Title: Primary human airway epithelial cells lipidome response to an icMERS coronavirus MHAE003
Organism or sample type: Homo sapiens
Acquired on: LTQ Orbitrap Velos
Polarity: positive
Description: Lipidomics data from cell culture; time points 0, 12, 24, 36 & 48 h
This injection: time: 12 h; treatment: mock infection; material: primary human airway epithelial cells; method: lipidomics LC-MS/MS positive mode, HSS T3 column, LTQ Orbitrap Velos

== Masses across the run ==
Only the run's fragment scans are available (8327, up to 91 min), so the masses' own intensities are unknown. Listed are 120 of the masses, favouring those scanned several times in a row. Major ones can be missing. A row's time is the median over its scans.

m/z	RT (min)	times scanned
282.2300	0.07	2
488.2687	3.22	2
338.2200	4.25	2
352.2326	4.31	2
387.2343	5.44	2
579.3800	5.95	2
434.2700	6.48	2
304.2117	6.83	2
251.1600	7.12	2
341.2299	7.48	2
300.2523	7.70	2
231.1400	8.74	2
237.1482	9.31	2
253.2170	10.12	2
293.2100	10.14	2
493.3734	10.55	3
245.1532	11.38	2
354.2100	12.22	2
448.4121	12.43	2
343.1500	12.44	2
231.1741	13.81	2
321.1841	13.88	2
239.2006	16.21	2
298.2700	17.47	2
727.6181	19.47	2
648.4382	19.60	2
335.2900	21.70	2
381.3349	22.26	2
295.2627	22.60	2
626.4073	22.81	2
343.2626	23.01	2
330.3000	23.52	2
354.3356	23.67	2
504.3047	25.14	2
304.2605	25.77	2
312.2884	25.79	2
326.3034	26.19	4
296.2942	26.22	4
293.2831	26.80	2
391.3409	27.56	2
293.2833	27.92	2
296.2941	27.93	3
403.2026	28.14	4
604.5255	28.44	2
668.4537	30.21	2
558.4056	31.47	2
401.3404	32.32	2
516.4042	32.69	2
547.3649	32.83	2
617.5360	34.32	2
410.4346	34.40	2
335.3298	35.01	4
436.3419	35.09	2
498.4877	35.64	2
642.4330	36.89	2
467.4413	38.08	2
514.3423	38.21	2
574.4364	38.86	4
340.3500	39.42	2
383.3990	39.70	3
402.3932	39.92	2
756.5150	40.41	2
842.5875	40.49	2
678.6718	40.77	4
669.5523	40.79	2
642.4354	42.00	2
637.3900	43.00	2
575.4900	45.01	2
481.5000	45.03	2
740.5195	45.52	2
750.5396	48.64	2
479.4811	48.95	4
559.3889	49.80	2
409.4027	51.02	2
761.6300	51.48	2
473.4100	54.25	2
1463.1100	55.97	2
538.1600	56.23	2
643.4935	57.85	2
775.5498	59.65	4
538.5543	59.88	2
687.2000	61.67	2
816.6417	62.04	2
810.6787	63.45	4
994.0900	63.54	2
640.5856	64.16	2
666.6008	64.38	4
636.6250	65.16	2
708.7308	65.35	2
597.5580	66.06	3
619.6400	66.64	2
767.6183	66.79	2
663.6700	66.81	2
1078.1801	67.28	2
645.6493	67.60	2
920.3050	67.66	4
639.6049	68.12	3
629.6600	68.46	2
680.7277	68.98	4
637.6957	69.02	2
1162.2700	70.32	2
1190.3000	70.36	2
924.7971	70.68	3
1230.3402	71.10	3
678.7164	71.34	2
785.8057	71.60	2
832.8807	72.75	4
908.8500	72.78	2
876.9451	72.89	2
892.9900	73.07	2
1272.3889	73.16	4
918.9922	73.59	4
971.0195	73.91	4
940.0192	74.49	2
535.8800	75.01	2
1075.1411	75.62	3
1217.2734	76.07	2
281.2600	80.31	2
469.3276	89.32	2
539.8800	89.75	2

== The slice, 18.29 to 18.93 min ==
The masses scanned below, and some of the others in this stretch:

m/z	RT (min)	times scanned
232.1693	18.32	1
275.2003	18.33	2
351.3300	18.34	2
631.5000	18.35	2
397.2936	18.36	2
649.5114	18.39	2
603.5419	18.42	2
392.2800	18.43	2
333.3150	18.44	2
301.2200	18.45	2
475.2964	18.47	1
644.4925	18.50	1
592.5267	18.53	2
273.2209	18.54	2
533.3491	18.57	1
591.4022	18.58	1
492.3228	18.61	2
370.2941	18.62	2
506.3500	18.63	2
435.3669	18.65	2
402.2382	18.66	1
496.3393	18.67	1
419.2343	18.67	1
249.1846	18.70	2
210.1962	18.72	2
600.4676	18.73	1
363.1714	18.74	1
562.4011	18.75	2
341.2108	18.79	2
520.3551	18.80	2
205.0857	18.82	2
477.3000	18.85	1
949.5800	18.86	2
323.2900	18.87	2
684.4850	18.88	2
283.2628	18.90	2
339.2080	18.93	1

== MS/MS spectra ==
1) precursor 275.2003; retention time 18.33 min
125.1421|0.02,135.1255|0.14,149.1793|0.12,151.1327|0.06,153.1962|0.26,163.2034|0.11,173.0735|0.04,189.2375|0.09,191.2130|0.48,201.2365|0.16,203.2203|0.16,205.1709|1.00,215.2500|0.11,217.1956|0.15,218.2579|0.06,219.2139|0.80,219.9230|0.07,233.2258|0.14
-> Composition C18H27O2+; not identified further. A better scan would help confirm this. Some main peaks are unassigned, so the spectrum may be mixed.

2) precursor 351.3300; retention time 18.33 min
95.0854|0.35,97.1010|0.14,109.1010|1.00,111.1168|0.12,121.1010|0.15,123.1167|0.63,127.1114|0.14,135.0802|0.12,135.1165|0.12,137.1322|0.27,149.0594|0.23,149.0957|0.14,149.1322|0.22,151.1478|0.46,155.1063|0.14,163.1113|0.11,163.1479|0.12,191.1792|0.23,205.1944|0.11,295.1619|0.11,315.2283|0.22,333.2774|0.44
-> By mass alone: 151.1478 C11H19+, 149.1322 C11H17+, 137.1322 C10H17+, 135.1165 C10H15+, 123.1167 C9H15+, 121.1010 C9H13+, 111.1168 C8H15+, 109.1010 C8H13+, 97.1010 C7H13+, 95.0854 C7H11+.

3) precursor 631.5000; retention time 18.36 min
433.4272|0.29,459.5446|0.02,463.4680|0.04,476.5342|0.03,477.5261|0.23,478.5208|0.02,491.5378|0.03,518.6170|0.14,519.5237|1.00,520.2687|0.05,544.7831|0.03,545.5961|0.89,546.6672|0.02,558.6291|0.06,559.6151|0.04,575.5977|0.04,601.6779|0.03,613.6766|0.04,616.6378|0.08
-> Likely inorganic or metal-containing ion. Confidence 0.65.

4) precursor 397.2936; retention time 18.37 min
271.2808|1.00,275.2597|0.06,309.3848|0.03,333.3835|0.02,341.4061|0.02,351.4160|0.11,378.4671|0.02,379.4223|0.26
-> Composition C23H41O5+; not identified further. A better scan would help confirm this. Some main peaks are unassigned, so the spectrum may be mixed.

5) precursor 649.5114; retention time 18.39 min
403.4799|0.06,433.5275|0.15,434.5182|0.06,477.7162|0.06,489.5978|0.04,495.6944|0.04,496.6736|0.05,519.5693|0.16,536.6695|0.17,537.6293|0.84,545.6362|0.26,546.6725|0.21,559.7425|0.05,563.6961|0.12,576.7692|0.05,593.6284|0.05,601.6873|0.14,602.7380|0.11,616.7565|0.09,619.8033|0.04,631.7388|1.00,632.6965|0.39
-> Likely inorganic or metal-containing ion. Confidence 0.65.

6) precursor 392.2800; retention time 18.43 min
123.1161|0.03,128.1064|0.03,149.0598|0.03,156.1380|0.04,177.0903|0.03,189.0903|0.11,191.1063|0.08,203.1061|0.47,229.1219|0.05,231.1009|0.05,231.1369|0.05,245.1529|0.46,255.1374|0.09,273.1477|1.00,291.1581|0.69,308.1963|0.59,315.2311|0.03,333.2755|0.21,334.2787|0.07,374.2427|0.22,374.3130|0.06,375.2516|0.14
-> Candidate ion formulas, none certain: C23H38NO4+ 0.42.

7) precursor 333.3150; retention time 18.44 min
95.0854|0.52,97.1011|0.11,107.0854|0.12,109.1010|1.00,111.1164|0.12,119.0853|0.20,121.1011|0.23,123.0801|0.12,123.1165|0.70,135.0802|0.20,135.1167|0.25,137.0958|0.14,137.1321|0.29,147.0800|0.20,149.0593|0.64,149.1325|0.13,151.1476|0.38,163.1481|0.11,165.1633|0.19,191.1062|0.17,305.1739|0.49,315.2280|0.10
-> By mass alone: 165.1633 C12H21+, 163.1481 C12H19+, 151.1476 C11H19+, 149.1325 C11H17+, 137.1321 C10H17+, 135.1167 C10H15+, 123.1165 C9H15+, 121.1011 C9H13+, 119.0853 C9H11+, 111.1164 C8H15+, 109.1010 C8H13+, 107.0854 C8H11+, 97.1011 C7H13+, 95.0854 C7H11+.

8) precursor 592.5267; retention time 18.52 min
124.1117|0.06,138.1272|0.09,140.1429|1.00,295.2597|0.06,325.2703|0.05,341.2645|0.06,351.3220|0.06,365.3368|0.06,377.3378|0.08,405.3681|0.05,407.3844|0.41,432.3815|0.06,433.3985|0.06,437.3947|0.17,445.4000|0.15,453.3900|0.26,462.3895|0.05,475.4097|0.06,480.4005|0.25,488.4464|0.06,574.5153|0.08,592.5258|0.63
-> By mass alone: 140.1429 C9H18N+, 138.1272 C9H16N+, 124.1117 C8H14N+.

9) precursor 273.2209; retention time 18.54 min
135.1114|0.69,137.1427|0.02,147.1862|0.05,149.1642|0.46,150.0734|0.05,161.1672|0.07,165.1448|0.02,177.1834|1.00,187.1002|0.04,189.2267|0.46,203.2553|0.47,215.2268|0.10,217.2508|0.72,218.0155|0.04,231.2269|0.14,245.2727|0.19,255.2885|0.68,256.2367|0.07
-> Composition C19H29O+; not identified further. A better scan would help confirm this. Some main peaks are unassigned, so the spectrum may be mixed.

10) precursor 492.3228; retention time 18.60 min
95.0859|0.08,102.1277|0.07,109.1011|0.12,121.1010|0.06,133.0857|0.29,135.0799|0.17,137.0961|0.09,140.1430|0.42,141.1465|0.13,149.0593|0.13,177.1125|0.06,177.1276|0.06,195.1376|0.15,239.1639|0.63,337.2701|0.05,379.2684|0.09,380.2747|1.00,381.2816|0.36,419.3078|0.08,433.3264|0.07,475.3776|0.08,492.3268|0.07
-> Best ion formula, uncertain: C28H47NO4P+. A better scan would help confirm this.

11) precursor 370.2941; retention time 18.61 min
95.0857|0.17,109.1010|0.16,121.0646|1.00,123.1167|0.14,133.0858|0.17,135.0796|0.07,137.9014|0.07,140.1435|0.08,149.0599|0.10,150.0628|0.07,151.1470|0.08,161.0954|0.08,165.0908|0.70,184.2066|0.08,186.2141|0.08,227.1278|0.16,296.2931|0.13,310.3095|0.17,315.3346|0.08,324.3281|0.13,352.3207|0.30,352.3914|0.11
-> Mass differences fit C2H2O3 to 296.2931. Candidate ion formulas, none certain: C21H40NO4+ 0.74. If C21H40NO4+: fragment formulas: 296.2931 C19H38NO+, 227.1278 C12H19O4+, 184.2066 C12H26N+, 165.0908 C10H13O2+, 161.0954 C11H13O+, 151.1470 C11H19+, 149.0599 C9H9O2+, 135.0796 C9H11O+, 123.1167 C9H15+, 121.0646 C8H9O+, 109.1010 C8H13+, 95.0857 C7H11+.

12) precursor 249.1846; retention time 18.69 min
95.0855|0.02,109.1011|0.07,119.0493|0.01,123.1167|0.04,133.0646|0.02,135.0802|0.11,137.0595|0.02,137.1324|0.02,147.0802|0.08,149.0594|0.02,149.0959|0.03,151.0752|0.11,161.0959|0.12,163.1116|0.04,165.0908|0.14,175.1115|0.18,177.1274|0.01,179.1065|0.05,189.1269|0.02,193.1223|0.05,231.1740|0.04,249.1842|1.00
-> Ion C16H25O2+, likely [M+H]+ of C16H24O2; structure open. Confidence 0.96. Likely class: Organooxygen compounds.
Peak formulas, by exact mass:
m/z 95.0855 C7H11+
m/z 109.1011 C8H13+
m/z 119.0493 C8H7O+
m/z 123.1167 C9H15+
m/z 133.0646 C9H9O+
m/z 135.0802 C9H11O+
m/z 137.0595 C8H9O2+
m/z 137.1324 C10H17+
m/z 147.0802 C10H11O+
m/z 149.0594 C9H9O2+
m/z 149.0959 C10H13O+
m/z 151.0752 C9H11O2+
m/z 161.0959 C11H13O+
m/z 163.1116 C11H15O+
m/z 165.0908 C10H13O2+
m/z 175.1115 C12H15O+
m/z 177.1274 C12H17O+
m/z 179.1065 C11H15O2+
m/z 189.1269 C13H17O+
m/z 193.1223 C12H17O2+
m/z 231.1740 C16H23O+
m/z 249.1842 C16H25O2+ precursor

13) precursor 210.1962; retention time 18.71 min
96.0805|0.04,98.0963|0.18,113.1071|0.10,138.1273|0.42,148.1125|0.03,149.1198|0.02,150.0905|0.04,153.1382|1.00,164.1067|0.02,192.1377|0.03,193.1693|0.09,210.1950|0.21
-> Ion C12H24N3+, likely [M+H]+ of C12H23N3; structure open. Confidence 0.85.
Peak formulas, by exact mass:
m/z 96.0805 C6H10N+
m/z 98.0963 C6H12N+
m/z 113.1071 C6H13N2+
m/z 138.1273 C9H16N+
m/z 153.1382 C9H17N2+
m/z 193.1693 C12H21N2+
m/z 210.1950 C12H24N3+ precursor

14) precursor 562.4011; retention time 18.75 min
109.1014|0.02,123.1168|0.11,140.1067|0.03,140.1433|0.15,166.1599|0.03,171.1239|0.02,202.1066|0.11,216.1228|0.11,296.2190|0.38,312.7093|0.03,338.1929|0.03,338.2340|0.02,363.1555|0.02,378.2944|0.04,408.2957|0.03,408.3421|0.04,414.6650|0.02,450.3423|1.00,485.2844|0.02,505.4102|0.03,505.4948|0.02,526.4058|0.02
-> By mass alone: 140.1433 C9H18N+, 123.1168 C9H15+.

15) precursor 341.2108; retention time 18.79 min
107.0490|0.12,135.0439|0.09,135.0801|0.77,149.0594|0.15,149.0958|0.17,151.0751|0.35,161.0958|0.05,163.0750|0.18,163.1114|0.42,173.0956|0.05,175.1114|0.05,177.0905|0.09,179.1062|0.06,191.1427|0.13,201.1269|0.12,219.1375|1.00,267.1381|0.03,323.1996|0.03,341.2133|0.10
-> Composition C22H29O3+; not identified further. Confidence 1.00.
Peak formulas, by exact mass:
m/z 107.0490 C7H7O+
m/z 135.0439 C8H7O2+
m/z 135.0801 C9H11O+
m/z 149.0594 C9H9O2+
m/z 149.0958 C10H13O+
m/z 151.0751 C9H11O2+
m/z 161.0958 C11H13O+
m/z 163.0750 C10H11O2+
m/z 163.1114 C11H15O+
m/z 173.0956 C12H13O+
m/z 175.1114 C12H15O+
m/z 177.0905 C11H13O2+
m/z 179.1062 C11H15O2+
m/z 191.1427 C13H19O+
m/z 201.1269 C14H17O+
m/z 219.1375 C14H19O2+
m/z 341.2133 C22H29O3+ precursor

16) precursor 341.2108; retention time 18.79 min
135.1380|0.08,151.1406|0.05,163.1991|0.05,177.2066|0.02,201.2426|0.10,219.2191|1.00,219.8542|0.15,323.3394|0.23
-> Composition C22H29O3+; not identified further. A better scan would help confirm this. Some main peaks are unassigned, so the spectrum may be mixed.

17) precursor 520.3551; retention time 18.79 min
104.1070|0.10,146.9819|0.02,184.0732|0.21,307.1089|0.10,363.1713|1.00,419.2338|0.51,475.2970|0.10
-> Best ion formula, uncertain: C30H51NO4P+. Confidence 0.75.
Peak formulas, by exact mass:
m/z 184.0732 C5H15NO4P+
m/z 307.1089 C16H20O4P+
m/z 363.1713 C20H28O4P+
m/z 419.2338 C24H36O4P+
m/z 475.2970 C28H44O4P+

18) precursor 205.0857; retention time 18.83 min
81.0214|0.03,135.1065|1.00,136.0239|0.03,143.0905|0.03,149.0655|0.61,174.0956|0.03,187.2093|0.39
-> Composition C12H13O3+; not identified further. A better scan would help confirm this. Some main peaks are unassigned, so the spectrum may be mixed.

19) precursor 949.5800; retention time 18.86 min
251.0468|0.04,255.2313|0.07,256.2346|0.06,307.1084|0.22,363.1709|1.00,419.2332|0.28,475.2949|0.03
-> Best ion formula, uncertain: C56H87O8P2+. Confidence 0.76.
Peak formulas, by exact mass:
m/z 255.2313 C16H31O2+
m/z 307.1084 C16H20O4P+

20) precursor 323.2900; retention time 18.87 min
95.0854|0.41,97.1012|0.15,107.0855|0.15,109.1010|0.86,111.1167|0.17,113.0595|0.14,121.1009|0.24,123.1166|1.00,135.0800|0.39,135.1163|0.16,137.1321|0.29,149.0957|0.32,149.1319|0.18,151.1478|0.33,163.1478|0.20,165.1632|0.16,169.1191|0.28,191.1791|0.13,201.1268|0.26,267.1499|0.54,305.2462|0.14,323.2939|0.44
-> By mass alone: 123.1166 C9H15+, 121.1009 C9H13+, 111.1167 C8H15+, 109.1010 C8H13+, 107.0855 C8H11+, 97.1012 C7H13+, 95.0854 C7H11+.

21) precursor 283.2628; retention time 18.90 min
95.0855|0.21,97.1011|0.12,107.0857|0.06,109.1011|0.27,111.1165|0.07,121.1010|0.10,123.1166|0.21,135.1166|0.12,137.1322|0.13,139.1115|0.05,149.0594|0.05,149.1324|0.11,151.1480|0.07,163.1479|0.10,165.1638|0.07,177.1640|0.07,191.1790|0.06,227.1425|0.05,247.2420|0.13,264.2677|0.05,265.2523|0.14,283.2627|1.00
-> Ion C18H35O2+, likely [M+H]+ of C18H34O2; structure open. Confidence 0.91.
Peak formulas, by exact mass:
m/z 95.0855 C7H11+
m/z 97.1011 C7H13+
m/z 107.0857 C8H11+
m/z 109.1011 C8H13+
m/z 111.1165 C8H15+
m/z 121.1010 C9H13+
m/z 123.1166 C9H15+
m/z 135.1166 C10H15+
m/z 137.1322 C10H17+
m/z 139.1115 C9H15O+
m/z 149.1324 C11H17+
m/z 151.1480 C11H19+
m/z 165.1638 C12H21+
m/z 247.2420 C18H31+
m/z 265.2523 C18H33O+
m/z 283.2627 C18H35O2+ precursor

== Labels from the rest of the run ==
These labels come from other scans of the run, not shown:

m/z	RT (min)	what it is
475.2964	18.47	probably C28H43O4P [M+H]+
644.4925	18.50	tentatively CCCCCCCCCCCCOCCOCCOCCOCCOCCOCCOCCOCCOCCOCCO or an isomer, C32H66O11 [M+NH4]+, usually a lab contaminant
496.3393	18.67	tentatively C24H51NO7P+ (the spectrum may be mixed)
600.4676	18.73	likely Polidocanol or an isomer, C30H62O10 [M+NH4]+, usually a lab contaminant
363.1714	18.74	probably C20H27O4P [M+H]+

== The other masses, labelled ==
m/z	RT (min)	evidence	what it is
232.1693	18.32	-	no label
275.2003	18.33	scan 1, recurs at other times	probably C18H27O2+ (the spectrum may be mixed) (perhaps background, or a peak's tail)
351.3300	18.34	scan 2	no label
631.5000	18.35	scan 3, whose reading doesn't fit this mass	no label
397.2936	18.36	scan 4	probably C23H41O5+ (the spectrum may be mixed)
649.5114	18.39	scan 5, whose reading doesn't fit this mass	no label
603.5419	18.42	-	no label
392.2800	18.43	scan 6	no label
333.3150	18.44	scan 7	no label
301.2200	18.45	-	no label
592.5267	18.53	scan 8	no label
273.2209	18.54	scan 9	probably C19H29O+ (the spectrum may be mixed)
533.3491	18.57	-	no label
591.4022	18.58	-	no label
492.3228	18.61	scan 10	tentatively C28H47NO4P+
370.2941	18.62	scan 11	no label
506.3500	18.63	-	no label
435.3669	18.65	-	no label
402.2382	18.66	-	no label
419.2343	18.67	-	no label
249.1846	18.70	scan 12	probably C16H24O2 [M+H]+
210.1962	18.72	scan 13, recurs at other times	probably C12H23N3 [M+H]+ (perhaps background, or a peak's tail)
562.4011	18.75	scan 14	no label
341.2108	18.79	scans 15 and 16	C22H29O3+
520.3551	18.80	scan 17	tentatively C30H51NO4P+
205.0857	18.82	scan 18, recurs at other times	probably C12H13O3+ (the spectrum may be mixed) (perhaps background, or a peak's tail)
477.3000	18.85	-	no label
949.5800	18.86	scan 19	tentatively C56H87O8P2+
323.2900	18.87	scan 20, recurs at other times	no label (perhaps background, or a peak's tail)
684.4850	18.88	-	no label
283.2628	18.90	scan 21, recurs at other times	probably C18H34O2 [M+H]+ (perhaps background, or a peak's tail)
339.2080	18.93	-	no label